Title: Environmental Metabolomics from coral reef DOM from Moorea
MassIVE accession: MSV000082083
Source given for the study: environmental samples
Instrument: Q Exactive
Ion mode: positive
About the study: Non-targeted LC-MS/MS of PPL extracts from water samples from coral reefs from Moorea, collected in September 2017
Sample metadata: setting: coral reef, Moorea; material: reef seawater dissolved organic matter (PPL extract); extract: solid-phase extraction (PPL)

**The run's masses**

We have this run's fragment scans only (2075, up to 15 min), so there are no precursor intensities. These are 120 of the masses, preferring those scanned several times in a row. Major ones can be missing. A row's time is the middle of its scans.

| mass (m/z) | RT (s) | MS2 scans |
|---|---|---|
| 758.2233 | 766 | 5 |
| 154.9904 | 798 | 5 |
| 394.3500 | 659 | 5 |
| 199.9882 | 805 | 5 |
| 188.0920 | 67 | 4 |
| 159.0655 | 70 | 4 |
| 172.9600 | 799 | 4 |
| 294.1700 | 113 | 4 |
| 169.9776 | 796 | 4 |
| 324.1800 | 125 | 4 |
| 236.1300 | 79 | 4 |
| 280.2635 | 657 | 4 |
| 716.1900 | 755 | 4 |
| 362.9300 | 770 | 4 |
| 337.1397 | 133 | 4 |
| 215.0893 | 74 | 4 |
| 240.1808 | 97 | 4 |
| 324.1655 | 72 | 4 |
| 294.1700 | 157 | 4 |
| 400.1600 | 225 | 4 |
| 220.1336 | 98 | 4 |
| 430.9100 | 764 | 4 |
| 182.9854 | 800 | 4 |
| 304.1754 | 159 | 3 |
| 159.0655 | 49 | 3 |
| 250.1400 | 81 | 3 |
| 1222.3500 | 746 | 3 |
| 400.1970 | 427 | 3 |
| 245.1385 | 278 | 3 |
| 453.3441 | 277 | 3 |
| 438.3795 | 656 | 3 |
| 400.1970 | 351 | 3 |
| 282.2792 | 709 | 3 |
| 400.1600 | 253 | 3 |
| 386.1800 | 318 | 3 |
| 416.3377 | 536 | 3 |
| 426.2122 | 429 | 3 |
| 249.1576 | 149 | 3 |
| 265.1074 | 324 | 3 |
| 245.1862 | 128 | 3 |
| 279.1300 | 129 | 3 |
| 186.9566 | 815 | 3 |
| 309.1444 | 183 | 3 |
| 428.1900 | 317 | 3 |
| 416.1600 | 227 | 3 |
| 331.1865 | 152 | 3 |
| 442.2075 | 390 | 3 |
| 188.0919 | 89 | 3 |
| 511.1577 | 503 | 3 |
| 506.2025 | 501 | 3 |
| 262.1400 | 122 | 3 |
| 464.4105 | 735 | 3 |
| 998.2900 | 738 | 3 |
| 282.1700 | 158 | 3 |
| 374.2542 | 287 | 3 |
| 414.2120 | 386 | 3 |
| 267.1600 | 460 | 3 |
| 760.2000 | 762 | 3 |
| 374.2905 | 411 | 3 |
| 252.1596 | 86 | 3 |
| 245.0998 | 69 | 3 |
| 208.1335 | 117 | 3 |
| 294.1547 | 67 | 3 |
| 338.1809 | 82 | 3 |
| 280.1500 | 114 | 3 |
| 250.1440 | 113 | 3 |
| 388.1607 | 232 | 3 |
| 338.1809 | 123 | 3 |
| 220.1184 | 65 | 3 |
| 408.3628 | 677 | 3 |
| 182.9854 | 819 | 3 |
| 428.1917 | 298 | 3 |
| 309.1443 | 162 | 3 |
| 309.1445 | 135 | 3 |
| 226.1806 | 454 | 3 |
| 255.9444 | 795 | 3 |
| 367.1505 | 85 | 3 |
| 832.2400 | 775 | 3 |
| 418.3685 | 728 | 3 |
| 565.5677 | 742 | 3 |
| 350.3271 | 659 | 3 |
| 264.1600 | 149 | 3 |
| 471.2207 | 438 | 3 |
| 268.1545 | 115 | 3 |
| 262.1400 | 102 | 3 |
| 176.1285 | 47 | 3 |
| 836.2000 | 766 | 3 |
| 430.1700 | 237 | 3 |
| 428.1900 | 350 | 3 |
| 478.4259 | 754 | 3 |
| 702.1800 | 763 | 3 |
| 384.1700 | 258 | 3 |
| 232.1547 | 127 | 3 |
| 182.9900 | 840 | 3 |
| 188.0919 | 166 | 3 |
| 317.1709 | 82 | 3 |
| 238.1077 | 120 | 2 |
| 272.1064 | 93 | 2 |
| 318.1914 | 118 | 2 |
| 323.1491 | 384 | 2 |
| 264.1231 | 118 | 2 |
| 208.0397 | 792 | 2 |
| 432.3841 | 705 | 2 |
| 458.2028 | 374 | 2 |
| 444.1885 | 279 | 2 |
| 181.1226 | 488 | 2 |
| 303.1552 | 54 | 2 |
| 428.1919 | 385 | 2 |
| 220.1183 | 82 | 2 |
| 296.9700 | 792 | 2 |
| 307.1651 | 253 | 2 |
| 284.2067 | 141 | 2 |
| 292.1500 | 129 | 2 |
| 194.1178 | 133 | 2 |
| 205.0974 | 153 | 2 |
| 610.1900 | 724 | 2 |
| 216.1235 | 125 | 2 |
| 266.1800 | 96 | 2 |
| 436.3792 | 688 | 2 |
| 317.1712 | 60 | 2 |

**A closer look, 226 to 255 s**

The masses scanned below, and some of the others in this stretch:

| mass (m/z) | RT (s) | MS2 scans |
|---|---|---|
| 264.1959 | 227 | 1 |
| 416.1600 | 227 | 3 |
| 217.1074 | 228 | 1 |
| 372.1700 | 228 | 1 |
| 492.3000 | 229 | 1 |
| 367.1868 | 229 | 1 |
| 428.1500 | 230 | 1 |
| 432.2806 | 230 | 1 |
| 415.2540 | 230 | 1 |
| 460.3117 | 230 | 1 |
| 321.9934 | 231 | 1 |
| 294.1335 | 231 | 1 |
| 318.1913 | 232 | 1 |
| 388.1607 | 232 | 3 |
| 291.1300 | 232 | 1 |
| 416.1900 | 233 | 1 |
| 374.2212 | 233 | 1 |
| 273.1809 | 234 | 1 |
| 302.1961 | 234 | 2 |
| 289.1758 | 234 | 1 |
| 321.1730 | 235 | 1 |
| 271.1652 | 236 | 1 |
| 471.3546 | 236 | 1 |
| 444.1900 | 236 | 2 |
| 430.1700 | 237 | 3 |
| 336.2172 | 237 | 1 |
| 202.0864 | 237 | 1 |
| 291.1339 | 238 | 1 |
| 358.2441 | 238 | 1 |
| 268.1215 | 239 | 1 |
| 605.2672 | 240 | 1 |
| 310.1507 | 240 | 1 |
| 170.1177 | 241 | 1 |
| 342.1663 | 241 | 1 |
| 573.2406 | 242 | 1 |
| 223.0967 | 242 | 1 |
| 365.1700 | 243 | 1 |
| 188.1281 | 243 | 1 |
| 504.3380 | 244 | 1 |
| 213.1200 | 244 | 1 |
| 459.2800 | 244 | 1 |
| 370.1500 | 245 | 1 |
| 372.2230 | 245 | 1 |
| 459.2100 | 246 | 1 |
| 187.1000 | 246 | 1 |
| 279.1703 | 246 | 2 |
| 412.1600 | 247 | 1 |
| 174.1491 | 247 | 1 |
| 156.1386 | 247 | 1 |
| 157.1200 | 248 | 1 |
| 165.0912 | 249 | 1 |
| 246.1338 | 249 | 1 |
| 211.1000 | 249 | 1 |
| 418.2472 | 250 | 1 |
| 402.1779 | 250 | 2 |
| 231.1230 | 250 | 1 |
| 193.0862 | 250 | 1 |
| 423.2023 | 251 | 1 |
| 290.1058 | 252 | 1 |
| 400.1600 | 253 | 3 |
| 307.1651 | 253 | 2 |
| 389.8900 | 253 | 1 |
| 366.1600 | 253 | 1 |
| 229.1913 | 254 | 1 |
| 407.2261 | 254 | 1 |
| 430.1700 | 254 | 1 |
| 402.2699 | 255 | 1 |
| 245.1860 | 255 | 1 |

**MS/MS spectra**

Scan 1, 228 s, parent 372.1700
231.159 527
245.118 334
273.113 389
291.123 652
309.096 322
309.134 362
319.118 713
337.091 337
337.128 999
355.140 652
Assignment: Reads as metal adduct ion.

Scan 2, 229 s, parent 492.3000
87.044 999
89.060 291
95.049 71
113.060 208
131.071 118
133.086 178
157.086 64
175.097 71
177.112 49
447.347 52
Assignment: Tentatively OCCOCCOCCOCCOCCOOCCOCCOCCOCCOCCO or a related isomer (C20H42O12, [M+NH4]+). Class: Organooxygen compounds.
Possible structures for C20H42O12 [M+NH4]+ (probability): OCCOCCOCCOCCOCCOOCCOCCOCCOCCOCCO, p=0.20; not listed, p=0.80
Peak formulas, by exact mass: m/z 177.112 C8H17O4+; m/z 175.097 C8H15O4+; m/z 157.086 C8H13O3+; m/z 133.086 C6H13O3+; m/z 131.071 C6H11O3+; m/z 113.060 C6H9O2+; m/z 95.049 C6H7O+; m/z 89.060 C4H9O2+; m/z 87.044 C4H7O2+

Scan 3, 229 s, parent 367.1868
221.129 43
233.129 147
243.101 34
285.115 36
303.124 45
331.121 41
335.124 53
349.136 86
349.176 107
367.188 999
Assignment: Tentative composition C18H27N2O6+. A better scan would help confirm this.
Peak formulas, by exact mass: m/z 367.188 C18H27N2O6+ (precursor); m/z 349.176 C18H25N2O5+ loss of H2O; m/z 243.101 C15H15O3+; m/z 233.129 C13H17N2O2+; m/z 221.129 C12H17N2O2+

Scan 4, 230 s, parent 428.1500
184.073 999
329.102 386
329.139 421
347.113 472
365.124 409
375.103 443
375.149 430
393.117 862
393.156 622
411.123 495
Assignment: Mass differences fit NH3 to 411.123.

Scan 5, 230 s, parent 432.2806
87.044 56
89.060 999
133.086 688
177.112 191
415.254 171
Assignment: [M+NH4]+ of C18H38O10, probably Nonaethylene glycol, OCCOCCOCCOCCOCCOCCOCCOCCOCCO. Class: Organooxygen compounds.
Possible structures for C18H38O10 [M+NH4]+ (probability): Nonaethylene glycol, OCCOCCOCCOCCOCCOCCOCCOCCOCCO, p=0.88; not listed, p=0.12
Peak formulas, by exact mass: m/z 415.254 C18H39O10+ loss of NH3; m/z 177.112 C8H17O4+; m/z 133.086 C6H13O3+; m/z 89.060 C4H9O2+; m/z 87.044 C4H7O2+

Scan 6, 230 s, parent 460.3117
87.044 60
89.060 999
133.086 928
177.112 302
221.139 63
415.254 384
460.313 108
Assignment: [M+NH4]+ of C20H42O10; best candidate, uncertain: PEG-10EO, CCOCCOCCOCCOCCOCCOCCOCCOCCOCCO. Class: Organooxygen compounds.
Possible structures for C20H42O10 [M+NH4]+ (probability): PEG-10EO, CCOCCOCCOCCOCCOCCOCCOCCOCCOCCO, p=0.54; not listed, p=0.46
Peak formulas, by exact mass: m/z 460.313 C20H46NO10+ (precursor); m/z 415.254 C18H39O10+ loss of C2H7N; m/z 221.139 C10H21O5+; m/z 177.112 C8H17O4+; m/z 133.086 C6H13O3+; m/z 89.060 C4H9O2+; m/z 87.044 C4H7O2+

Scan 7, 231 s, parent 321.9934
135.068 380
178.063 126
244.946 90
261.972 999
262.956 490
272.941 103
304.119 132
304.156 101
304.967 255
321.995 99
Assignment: Mass differences fit NH3 to 304.967, C2H4O2 to 261.972. Tentative formulas, best first: C14H9ClNO4S+ 0.10.

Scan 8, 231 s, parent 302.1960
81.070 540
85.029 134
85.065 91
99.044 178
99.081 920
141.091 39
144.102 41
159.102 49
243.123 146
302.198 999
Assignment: Tentative composition C15H28NO5+.
Peak formulas, by exact mass: m/z 302.198 C15H28NO5+ (precursor); m/z 243.123 C12H19O5+ loss of C3H9N; m/z 159.102 C8H15O3+; m/z 144.102 C7H14NO2+; m/z 141.091 C8H13O2+; m/z 99.081 C6H11O+; m/z 99.044 C5H7O2+; m/z 85.065 C5H9O+; m/z 85.029 C4H5O2+; m/z 81.070 C6H9+

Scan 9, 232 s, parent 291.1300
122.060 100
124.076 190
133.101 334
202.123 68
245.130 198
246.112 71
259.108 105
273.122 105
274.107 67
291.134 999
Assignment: Fragments with one fitting formula: 133.101 C10H13+, 124.076 C7H10NO+, 122.060 C7H8NO+.

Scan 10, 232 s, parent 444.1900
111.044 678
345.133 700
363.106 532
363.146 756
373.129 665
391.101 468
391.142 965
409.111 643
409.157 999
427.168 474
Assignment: Fragments with one fitting formula: 111.044 C6H7O2+.

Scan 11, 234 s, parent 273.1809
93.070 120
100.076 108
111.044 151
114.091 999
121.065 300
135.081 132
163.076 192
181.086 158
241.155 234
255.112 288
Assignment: Tentatively 5-(6-acetamidohexanoylamino)pentanoic acid, CC(=O)NCCCCCC(=O)NCCCCC(=O)O or a related isomer (C13H24N2O4, [M+H]+). Class: Fatty Acyls.
Peak formulas, by exact mass: m/z 241.155 C12H21N2O3+ loss of CH4O; m/z 181.086 C10H13O3+; m/z 163.076 C10H11O2+; m/z 135.081 C9H11O+; m/z 121.065 C8H9O+; m/z 114.091 C6H12NO+; m/z 111.044 C6H7O2+; m/z 100.076 C5H10NO+; m/z 93.070 C7H9+

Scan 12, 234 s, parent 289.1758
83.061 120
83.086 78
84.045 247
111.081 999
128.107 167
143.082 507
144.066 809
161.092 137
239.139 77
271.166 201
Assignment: C13H25N2O5+; most likely C13H24N2O5 as [M+H]+. No structure assigned. Class: Carboxylic acids and derivatives.
Peak formulas, by exact mass: m/z 271.166 C13H23N2O4+ loss of H2O; m/z 239.139 C12H19N2O3+; m/z 161.092 C6H13N2O3+; m/z 144.066 C6H10NO3+; m/z 143.082 C6H11N2O2+; m/z 128.107 C7H14NO+; m/z 111.081 C7H11O+; m/z 84.045 C4H6NO+; m/z 83.086 C6H11+; m/z 83.061 C4H7N2+

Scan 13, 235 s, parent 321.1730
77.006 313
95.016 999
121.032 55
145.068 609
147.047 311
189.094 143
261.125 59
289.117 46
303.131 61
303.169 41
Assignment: Tentative formulas, best first: C15H29O5S+ 0.63. The first would be C15H28O5S as [M+H]+. Assuming C15H29O5S+: fragment formulas: 189.094 C9H17O2S+, 147.047 C6H11O2S+, 145.068 C7H13OS+, 121.032 C4H9O2S+, 95.016 C2H7O2S+, 77.006 C2H5OS+.

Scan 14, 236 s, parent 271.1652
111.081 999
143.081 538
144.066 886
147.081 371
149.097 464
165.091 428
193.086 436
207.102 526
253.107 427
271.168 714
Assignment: Fragments with one fitting formula: 165.091 C10H13O2+, 149.097 C10H13O+, 144.066 C6H10NO3+, 143.081 C6H11N2O2+, 111.081 C7H11O+. Tentative formulas, best first: C13H23N2O4+ 0.43.

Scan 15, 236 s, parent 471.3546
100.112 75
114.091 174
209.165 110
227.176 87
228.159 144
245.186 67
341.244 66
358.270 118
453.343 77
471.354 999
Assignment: [M+H]+ of C24H46N4O5, probably NCCCCCC(=O)NCCCCCC(=O)NCCCCCC(=O)NCCCCCC(=O)O. Class: Fatty Acyls.
Possible structures for C24H46N4O5 [M+H]+ (probability): NCCCCCC(=O)NCCCCCC(=O)NCCCCCC(=O)NCCCCCC(=O)O, p=0.74; not listed, p=0.26
Peak formulas, by exact mass: m/z 471.354 C24H47N4O5+ (precursor); m/z 453.343 C24H45N4O4+ loss of H2O; m/z 358.270 C18H36N3O4+; m/z 341.244 C18H33N2O4+; m/z 245.186 C12H25N2O3+; m/z 228.159 C12H22NO3+; m/z 227.176 C12H23N2O2+; m/z 209.165 C12H21N2O+; m/z 114.091 C6H12NO+; m/z 100.112 C6H14N+

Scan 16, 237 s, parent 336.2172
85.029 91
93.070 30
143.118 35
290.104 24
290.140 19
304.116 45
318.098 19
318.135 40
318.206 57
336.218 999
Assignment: Ion formula C19H30NO4+; adduct and structure open.

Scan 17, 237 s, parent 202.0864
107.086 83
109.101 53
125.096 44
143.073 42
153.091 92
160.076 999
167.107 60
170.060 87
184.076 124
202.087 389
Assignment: Ion formula C12H12NO2+; adduct and structure open.
Peak formulas, by exact mass: m/z 202.087 C12H12NO2+ (precursor); m/z 184.076 C12H10NO+ loss of H2O; m/z 170.060 C11H8NO+ loss of CH4O; m/z 160.076 C10H10NO+ loss of C2H2O

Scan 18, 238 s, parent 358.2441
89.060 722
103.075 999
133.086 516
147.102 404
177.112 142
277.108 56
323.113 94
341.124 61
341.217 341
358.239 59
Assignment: Tentatively COCCOCCOCCOCCOCCOCCOCCO or a related isomer (C15H32O8, [M+NH4]+). Class: Organooxygen compounds.
Possible structures for C15H32O8 [M+NH4]+ (probability): COCCOCCOCCOCCOCCOCCOCCO, p=0.40; not listed, p=0.60
Peak formulas, by exact mass: m/z 341.217 C15H33O8+ loss of NH3; m/z 177.112 C8H17O4+; m/z 147.102 C7H15O3+; m/z 133.086 C6H13O3+; m/z 103.075 C5H11O2+; m/z 89.060 C4H9O2+

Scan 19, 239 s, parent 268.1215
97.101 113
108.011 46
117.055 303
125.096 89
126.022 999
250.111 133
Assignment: C10H22NO5S+; most likely C10H21NO5S as [M+H]+. No structure assigned. Class: Fatty Acyls.
Peak formulas, by exact mass: m/z 250.111 C10H20NO4S+ loss of H2O; m/z 126.022 C2H8NO3S+; m/z 125.096 C8H13O+; m/z 117.055 C5H9O3+; m/z 108.011 C2H6NO2S+; m/z 97.101 C7H13+

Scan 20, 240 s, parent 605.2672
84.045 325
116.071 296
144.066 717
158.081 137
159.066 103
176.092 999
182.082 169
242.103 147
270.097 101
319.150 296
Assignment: C25H41N4O13+; most likely C25H40N4O13 as [M+H]+. No structure assigned. Class: Carboxylic acids and derivatives.
Possible structures for C25H40N4O13 [M+H]+ (probability): COC(=O)CCC(NC(=O)CCC(NC(=O)CCC(NC(=O)CCC(N)C(=O)OC)C(=O)OC)C(=O)OC)C(=O)OC (in silico), p=0.15; not listed, p=0.85
Peak formulas, by exact mass: m/z 319.150 C13H23N2O7+; m/z 270.097 C12H16NO6+; m/z 242.103 C11H16NO5+; m/z 182.082 C9H12NO3+; m/z 176.092 C7H14NO4+; m/z 158.081 C7H12NO3+; m/z 144.066 C6H10NO3+; m/z 116.071 C5H10NO2+; m/z 84.045 C4H6NO+

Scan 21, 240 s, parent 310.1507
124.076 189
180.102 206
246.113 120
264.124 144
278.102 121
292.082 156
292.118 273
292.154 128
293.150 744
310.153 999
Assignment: Tentative composition C12H24NO8+. A better scan would help confirm this.

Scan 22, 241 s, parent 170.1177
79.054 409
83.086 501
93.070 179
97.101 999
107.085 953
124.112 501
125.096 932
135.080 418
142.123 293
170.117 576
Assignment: Ion formula C9H16NO2+; adduct and structure open.
Peak formulas, by exact mass: m/z 170.117 C9H16NO2+ (precursor); m/z 142.123 C8H16NO+ loss of CO; m/z 135.080 C9H11O+ loss of H2O + NH3; m/z 125.096 C8H13O+ loss of CH3NO; m/z 124.112 C8H14N+ loss of CH2O2; m/z 107.085 C8H11+ loss of CH5NO2; m/z 97.101 C7H13+ loss of C2H3NO2; m/z 93.070 C7H9+ loss of C2H7NO2; m/z 83.086 C6H11+ loss of C3H5NO2; m/z 79.054 C6H7+ loss of C3H9NO2

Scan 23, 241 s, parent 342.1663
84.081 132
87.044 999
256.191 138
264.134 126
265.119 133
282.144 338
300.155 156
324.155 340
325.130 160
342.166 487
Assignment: Tentative composition C15H24N3O6+.
Peak formulas, by exact mass: m/z 342.166 C15H24N3O6+ (precursor); m/z 324.155 C15H22N3O5+ loss of H2O; m/z 300.155 C13H22N3O5+ loss of C2H2O; m/z 282.144 C13H20N3O4+ loss of C2H4O2; m/z 265.119 C13H17N2O4+ loss of C2H7NO2; m/z 264.134 C13H18N3O3+ loss of C2H6O3; m/z 87.044 C4H7O2+; m/z 84.081 C5H10N+

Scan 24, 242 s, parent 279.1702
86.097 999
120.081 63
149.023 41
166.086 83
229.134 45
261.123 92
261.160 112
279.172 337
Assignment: Tentatively H-Leu-Phe-OH, CC(C)CC(N)C(=O)NC(Cc1ccccc1)C(=O)O or a related isomer (C15H22N2O3, [M+H]+). Class: Carboxylic acids and derivatives.
Possible structures for C15H22N2O3 [M+H]+ (probability): H-Leu-Phe-OH, CC(C)CC(N)C(=O)NC(Cc1ccccc1)C(=O)O, p=0.22; H-Ile-Phe, CCC(C)C(N)C(=O)NC(Cc1ccccc1)C(=O)O, p=0.07; not listed, p=0.71
Peak formulas, by exact mass: m/z 279.172 C15H23N2O3+ (precursor); m/z 261.160 C15H21N2O2+ loss of H2O; m/z 229.134 C14H17N2O+; m/z 166.086 C9H12NO2+; m/z 149.023 C8H5O3+; m/z 120.081 C8H10N+; m/z 86.097 C5H12N+

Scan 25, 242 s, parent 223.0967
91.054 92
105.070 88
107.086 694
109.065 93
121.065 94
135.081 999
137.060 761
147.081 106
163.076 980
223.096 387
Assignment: Ion formula C12H15O4+; adduct and structure open.
Peak formulas, by exact mass: m/z 223.096 C12H15O4+ (precursor); m/z 163.076 C10H11O2+ loss of C2H4O2; m/z 147.081 C10H11O+ loss of C2H4O3; m/z 137.060 C8H9O2+ loss of C4H6O2; m/z 135.081 C9H11O+ loss of C3H4O3; m/z 121.065 C8H9O+; m/z 109.065 C7H9O+; m/z 107.086 C8H11+; m/z 105.070 C8H9+; m/z 91.054 C7H7+

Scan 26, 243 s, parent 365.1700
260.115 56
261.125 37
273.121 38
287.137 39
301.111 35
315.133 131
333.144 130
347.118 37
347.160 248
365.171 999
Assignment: C18H25N2O6+; most likely C18H24N2O6 as [M+H]+. No structure assigned.
Peak formulas, by exact mass: m/z 365.171 C18H25N2O6+ (precursor); m/z 347.160 C18H23N2O5+ loss of H2O; m/z 333.144 C17H21N2O5+ loss of CH4O; m/z 287.137 C13H21NO6+•; m/z 273.121 C12H19NO6+•; m/z 261.125 C14H17N2O3+

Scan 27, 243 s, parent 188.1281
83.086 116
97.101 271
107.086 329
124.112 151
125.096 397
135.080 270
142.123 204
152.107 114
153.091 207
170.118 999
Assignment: [M+H]+ of C9H17NO3; best candidate, uncertain: 9-amino-9-oxononanoic acid, NC(=O)CCCCCCCC(=O)O. Class: Fatty Acyls.
Possible structures for C9H17NO3 [M+H]+ (probability): 9-amino-9-oxononanoic acid, NC(=O)CCCCCCCC(=O)O, p=0.53; 8-amino-7-oxononanoic acid, CC(N)C(=O)CCCCCC(=O)O, p=0.07; 8-amino-2-methyl-8-oxooctanoic acid, CC(CCCCCC(N)=O)C(=O)O, p=0.05; not listed, p=0.35
Peak formulas, by exact mass: m/z 170.118 C9H16NO2+ loss of H2O; m/z 153.091 C9H13O2+ loss of H2O + NH3; m/z 152.107 C9H14NO+ loss of 2 H2O; m/z 142.123 C8H16NO+ loss of CH2O2; m/z 135.080 C9H11O+ loss of 2 H2O + NH3; m/z 125.096 C8H13O+ loss of CH5NO2; m/z 124.112 C8H14N+ loss of CH2O2 + H2O; m/z 107.086 C8H11+; m/z 97.101 C7H13+ loss of C2H5NO3; m/z 83.086 C6H11+

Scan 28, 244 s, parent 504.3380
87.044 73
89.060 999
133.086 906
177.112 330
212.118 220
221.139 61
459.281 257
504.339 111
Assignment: [M+NH4]+ of C22H46O11; best candidate, uncertain: CCOCCOCCOCCOCCOCCOCCOCCOCCOCCOCCO. Class: Organooxygen compounds.
Possible structures for C22H46O11 [M+NH4]+ (probability): CCOCCOCCOCCOCCOCCOCCOCCOCCOCCOCCO, p=0.64; OCCOCCOCCOCCOCCCCOCCOCCOCCOCCOCCO, p=0.03; not listed, p=0.33
Peak formulas, by exact mass: m/z 504.339 C22H50NO11+ (precursor); m/z 459.281 C20H43O11+ loss of C2H7N; m/z 221.139 C10H21O5+; m/z 177.112 C8H17O4+; m/z 133.086 C6H13O3+; m/z 89.060 C4H9O2+; m/z 87.044 C4H7O2+

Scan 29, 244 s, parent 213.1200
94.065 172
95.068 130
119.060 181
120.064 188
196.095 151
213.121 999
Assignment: Unassigned.

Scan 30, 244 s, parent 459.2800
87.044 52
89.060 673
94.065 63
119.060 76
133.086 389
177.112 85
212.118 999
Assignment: Ion formula C20H43O11+; adduct and structure open. Class: Organooxygen compounds.
Peak formulas, by exact mass: m/z 177.112 C8H17O4+; m/z 133.086 C6H13O3+; m/z 89.060 C4H9O2+; m/z 87.044 C4H7O2+

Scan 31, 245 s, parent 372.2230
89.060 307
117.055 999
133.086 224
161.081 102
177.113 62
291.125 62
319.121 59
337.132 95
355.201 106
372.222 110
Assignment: [M+NH4]+ of C15H30O9, probably COC(=O)COCCOCCOCCOCCOCCOCCO. Class: Carboxylic acids and derivatives.
Possible structures for C15H30O9 [M+NH4]+ (probability): COC(=O)COCCOCCOCCOCCOCCOCCO, p=0.71; O=C(O)CCOCCOCCOCCOCCOCCOCCO, p=0.05; not listed, p=0.24
Peak formulas, by exact mass: m/z 372.222 C15H34NO9+ (precursor); m/z 177.113 C8H17O4+; m/z 161.081 C7H13O4+; m/z 133.086 C6H13O3+; m/z 117.055 C5H9O3+; m/z 89.060 C4H9O2+

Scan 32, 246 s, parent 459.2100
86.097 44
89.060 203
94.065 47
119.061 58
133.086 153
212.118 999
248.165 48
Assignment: Fragments with one fitting formula: 133.086 C6H13O3+, 119.061 C7H7N2+, 89.060 C4H9O2+. Possible markers: 133.086 (polyethylene glycol unit), 89.060 (polyethylene glycol unit). Tentative formulas, best first: C20H35N4O4S2+ 0.17.

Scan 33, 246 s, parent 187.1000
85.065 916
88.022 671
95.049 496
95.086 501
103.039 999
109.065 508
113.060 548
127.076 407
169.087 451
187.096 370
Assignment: Fragments with one fitting formula: 95.086 C7H11+.

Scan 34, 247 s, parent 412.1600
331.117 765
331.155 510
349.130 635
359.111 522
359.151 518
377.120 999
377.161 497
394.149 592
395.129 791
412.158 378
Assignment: Ion formula C19H26NO9+; adduct and structure open.
Peak formulas, by exact mass: m/z 412.158 C19H26NO9+ (precursor); m/z 394.149 C19H24NO8+ loss of H2O; m/z 349.130 C18H21O7+ loss of CH5NO2; m/z 331.117 C18H19O6+

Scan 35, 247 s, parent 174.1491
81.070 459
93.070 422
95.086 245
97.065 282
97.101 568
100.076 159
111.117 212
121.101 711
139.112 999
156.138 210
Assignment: Ion formula C9H20NO2+; adduct and structure open. Class: Fatty Acyls.
Peak formulas, by exact mass: m/z 156.138 C9H18NO+ loss of H2O; m/z 139.112 C9H15O+ loss of H2O + NH3; m/z 121.101 C9H13+ loss of 2 H2O + NH3; m/z 111.117 C8H15+ loss of CH5NO2; m/z 100.076 C5H10NO+ loss of C4H10O; m/z 97.101 C7H13+ loss of C2H7NO2; m/z 97.065 C6H9O+; m/z 95.086 C7H11+; m/z 93.070 C7H9+; m/z 81.070 C6H9+

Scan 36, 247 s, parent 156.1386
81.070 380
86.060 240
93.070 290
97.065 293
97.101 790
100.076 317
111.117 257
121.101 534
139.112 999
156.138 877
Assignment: Ion formula C9H18NO+; adduct and structure open.
Peak formulas, by exact mass: m/z 156.138 C9H18NO+ (precursor); m/z 139.112 C9H15O+ loss of NH3; m/z 121.101 C9H13+ loss of H2O + NH3; m/z 111.117 C8H15+ loss of CH3NO; m/z 100.076 C5H10NO+ loss of C4H8; m/z 97.101 C7H13+ loss of C2H5NO; m/z 97.065 C6H9O+ loss of C3H9N; m/z 93.070 C7H9+; m/z 86.060 C4H8NO+ loss of C5H10; m/z 81.070 C6H9+ loss of C3H9NO

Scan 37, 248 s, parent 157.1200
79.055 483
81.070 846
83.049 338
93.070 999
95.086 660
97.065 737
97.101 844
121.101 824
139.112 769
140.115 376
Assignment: C9H17O2+; most likely C9H16O2 as [M+H]+. No structure assigned.
Peak formulas, by exact mass: m/z 139.112 C9H15O+ loss of H2O; m/z 121.101 C9H13+ loss of 2 H2O; m/z 97.101 C7H13+ loss of C2H4O2; m/z 97.065 C6H9O+ loss of C3H8O; m/z 95.086 C7H11+ loss of C2H6O2; m/z 93.070 C7H9+; m/z 83.049 C5H7O+ loss of C4H10O; m/z 81.070 C6H9+ loss of C3H8O2; m/z 79.055 C6H7+

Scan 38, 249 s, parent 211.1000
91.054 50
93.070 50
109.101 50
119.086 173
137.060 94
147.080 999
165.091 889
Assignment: Fragments with one fitting formula: 119.086 C9H11+, 109.101 C8H13+, 91.054 C7H7+.

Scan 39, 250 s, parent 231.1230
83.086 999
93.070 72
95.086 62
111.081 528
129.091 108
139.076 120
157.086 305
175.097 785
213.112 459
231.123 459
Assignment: Ion formula C11H19O5+; adduct and structure open.
Possible structures for C11H18O5 [M+H]+ (probability): 8-(oxiran-2-ylmethoxy)-8-oxooctanoic acid, O=C(O)CCCCCCC(=O)OCC1CO1, p=0.24; O=C1CCCCCCC(=O)OC(CO)CO1 (in silico), p=0.03; not listed, p=0.73
Peak formulas, by exact mass: m/z 231.123 C11H19O5+ (precursor); m/z 213.112 C11H17O4+ loss of H2O; m/z 175.097 C8H15O4+ loss of C3H4O; m/z 157.086 C8H13O3+ loss of C3H6O2; m/z 139.076 C8H11O2+ loss of C3H8O3; m/z 129.091 C7H13O2+; m/z 111.081 C7H11O+; m/z 95.086 C7H11+; m/z 93.070 C7H9+; m/z 83.086 C6H11+

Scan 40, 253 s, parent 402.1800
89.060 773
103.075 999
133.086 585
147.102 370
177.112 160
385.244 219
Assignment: Probably not a sample metabolite as such: calcium adduct ion, CaC17H32NO7+. A better scan would help confirm this.

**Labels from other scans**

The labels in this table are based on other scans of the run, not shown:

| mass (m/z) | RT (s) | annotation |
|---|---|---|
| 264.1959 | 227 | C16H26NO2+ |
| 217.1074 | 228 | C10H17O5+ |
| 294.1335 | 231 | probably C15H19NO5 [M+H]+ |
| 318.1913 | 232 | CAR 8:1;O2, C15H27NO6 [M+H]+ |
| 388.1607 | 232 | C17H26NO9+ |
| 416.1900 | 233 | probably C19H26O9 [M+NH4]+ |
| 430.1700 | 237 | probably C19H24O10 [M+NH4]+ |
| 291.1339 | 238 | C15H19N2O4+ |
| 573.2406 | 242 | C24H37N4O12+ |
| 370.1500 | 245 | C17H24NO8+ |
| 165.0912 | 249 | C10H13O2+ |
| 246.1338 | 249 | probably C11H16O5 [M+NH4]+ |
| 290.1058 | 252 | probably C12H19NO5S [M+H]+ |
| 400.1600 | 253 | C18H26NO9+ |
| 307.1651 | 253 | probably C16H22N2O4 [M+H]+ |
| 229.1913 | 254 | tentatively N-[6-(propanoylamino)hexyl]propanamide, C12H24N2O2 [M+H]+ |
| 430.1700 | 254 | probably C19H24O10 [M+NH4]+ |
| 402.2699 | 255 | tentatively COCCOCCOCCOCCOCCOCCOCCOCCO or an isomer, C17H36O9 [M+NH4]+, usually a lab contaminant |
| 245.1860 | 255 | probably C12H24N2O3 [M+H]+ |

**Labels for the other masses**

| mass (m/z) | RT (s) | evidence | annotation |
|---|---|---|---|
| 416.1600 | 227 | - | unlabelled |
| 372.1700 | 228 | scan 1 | probably a metal adduct ion |
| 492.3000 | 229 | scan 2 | tentatively OCCOCCOCCOCCOCCOOCCOCCOCCOCCOCCO or an isomer, C20H42O12 [M+NH4]+, usually a lab contaminant |
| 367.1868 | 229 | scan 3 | tentatively C18H27N2O6+ |
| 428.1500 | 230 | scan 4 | unlabelled |
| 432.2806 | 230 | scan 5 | likely Nonaethylene glycol, C18H38O10 [M+NH4]+, usually a lab contaminant |
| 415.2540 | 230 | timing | probably [M+H]+ of the molecule that gives 432.2806 (likely Nonaethylene glycol), usually a lab contaminant |
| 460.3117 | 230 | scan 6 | tentatively PEG-10EO, C20H42O10 [M+NH4]+, usually a lab contaminant |
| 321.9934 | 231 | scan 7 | unlabelled |
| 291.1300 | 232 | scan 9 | unlabelled |
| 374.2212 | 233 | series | probably an ethoxylated polymer, in a series 44.026 Da apart in neutral mass |
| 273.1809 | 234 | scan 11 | tentatively 5-(6-acetamidohexanoylamino)pentanoic acid or an isomer, C13H24N2O4 [M+H]+ |
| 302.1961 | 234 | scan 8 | tentatively C15H28NO5+ |
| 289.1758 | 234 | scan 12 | probably C13H24N2O5 [M+H]+ |
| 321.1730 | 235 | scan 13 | unlabelled |
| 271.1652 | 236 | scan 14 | unlabelled |
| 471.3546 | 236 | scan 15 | likely NCCCCCC(=O)NCCCCCC(=O)NCCCCCC(=O)NCCCCCC(=O)O, C24H46N4O5 [M+H]+, usually a lab contaminant |
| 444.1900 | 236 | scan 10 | unlabelled |
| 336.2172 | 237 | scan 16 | probably C19H30NO4+ |
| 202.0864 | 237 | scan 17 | C12H12NO2+ |
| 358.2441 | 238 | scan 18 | tentatively COCCOCCOCCOCCOCCOCCOCCO or an isomer, C15H32O8 [M+NH4]+, usually a lab contaminant |
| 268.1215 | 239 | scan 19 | probably C10H21NO5S [M+H]+ |
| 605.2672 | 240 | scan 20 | probably C25H40N4O13 [M+H]+ |
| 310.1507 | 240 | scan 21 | tentatively C12H24NO8+ |
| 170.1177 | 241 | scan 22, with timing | probably [M+H-H2O]+ of the molecule that gives 188.1281 (tentatively 9-amino-9-oxononanoic acid) |
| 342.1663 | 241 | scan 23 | tentatively C15H24N3O6+ |
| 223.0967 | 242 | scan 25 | C12H15O4+ |
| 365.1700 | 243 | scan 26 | probably C18H24N2O6 [M+H]+ |
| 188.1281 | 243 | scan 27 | tentatively 9-amino-9-oxononanoic acid, C9H17NO3 [M+H]+ |
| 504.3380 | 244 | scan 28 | tentatively CCOCCOCCOCCOCCOCCOCCOCCOCCOCCOCCO, C22H46O11 [M+NH4]+, usually a lab contaminant |
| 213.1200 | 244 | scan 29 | unlabelled |
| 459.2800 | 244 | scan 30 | C20H43O11+, in a PEG-type series, so probably a contaminant |
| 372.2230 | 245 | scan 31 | likely COC(=O)COCCOCCOCCOCCOCCOCCO, C15H30O9 [M+NH4]+, usually a lab contaminant |
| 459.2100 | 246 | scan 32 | unlabelled |
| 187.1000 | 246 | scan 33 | unlabelled |
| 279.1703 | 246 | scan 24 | tentatively H-Leu-Phe-OH or an isomer, C15H22N2O3 [M+H]+ |
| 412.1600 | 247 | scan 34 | C19H26NO9+ |
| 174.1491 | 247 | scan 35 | C9H20NO2+ |
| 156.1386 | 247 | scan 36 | C9H18NO+ |
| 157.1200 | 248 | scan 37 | probably C9H16O2 [M+H]+ |
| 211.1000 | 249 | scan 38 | unlabelled |
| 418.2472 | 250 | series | probably an ethoxylated polymer, in a series 44.026 Da apart in neutral mass |
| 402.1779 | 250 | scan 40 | probably a calcium adduct ion |
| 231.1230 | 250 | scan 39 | C11H19O5+ |
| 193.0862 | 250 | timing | probably [M+H-2H2O]+ of the molecule that gives 246.1338 (C11H16O5) |
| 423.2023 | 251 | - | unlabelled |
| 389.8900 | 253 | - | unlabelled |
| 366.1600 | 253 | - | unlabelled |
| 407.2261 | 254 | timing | probably [M+Na]+ of the molecule that gives 402.2699 (tentatively COCCOCCOCCOCCOCCOCCOCCOCCO or an isomer), usually a lab contaminant |

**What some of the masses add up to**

- At 230 s, 2 masses probably come from one molecule, likely Nonaethylene glycol (C18H38O10), usually a lab contaminant: 432.2806 [M+NH4]+ and 415.2540 [M+H]+.
- At 243 s, 2 masses probably come from one molecule, tentatively 9-amino-9-oxononanoic acid (C9H17NO3): 188.1281 [M+H]+ and 170.1177 [M+H-H2O]+.
- At 249 s, 2 masses probably come from one molecule, C11H16O5: 246.1338 [M+NH4]+ and 193.0862 [M+H-2H2O]+.
- At 255 s, 2 masses probably come from one molecule, tentatively COCCOCCOCCOCCOCCOCCOCCOCCO or an isomer (C17H36O9), usually a lab contaminant: 402.2699 [M+NH4]+ and 407.2261 [M+Na]+.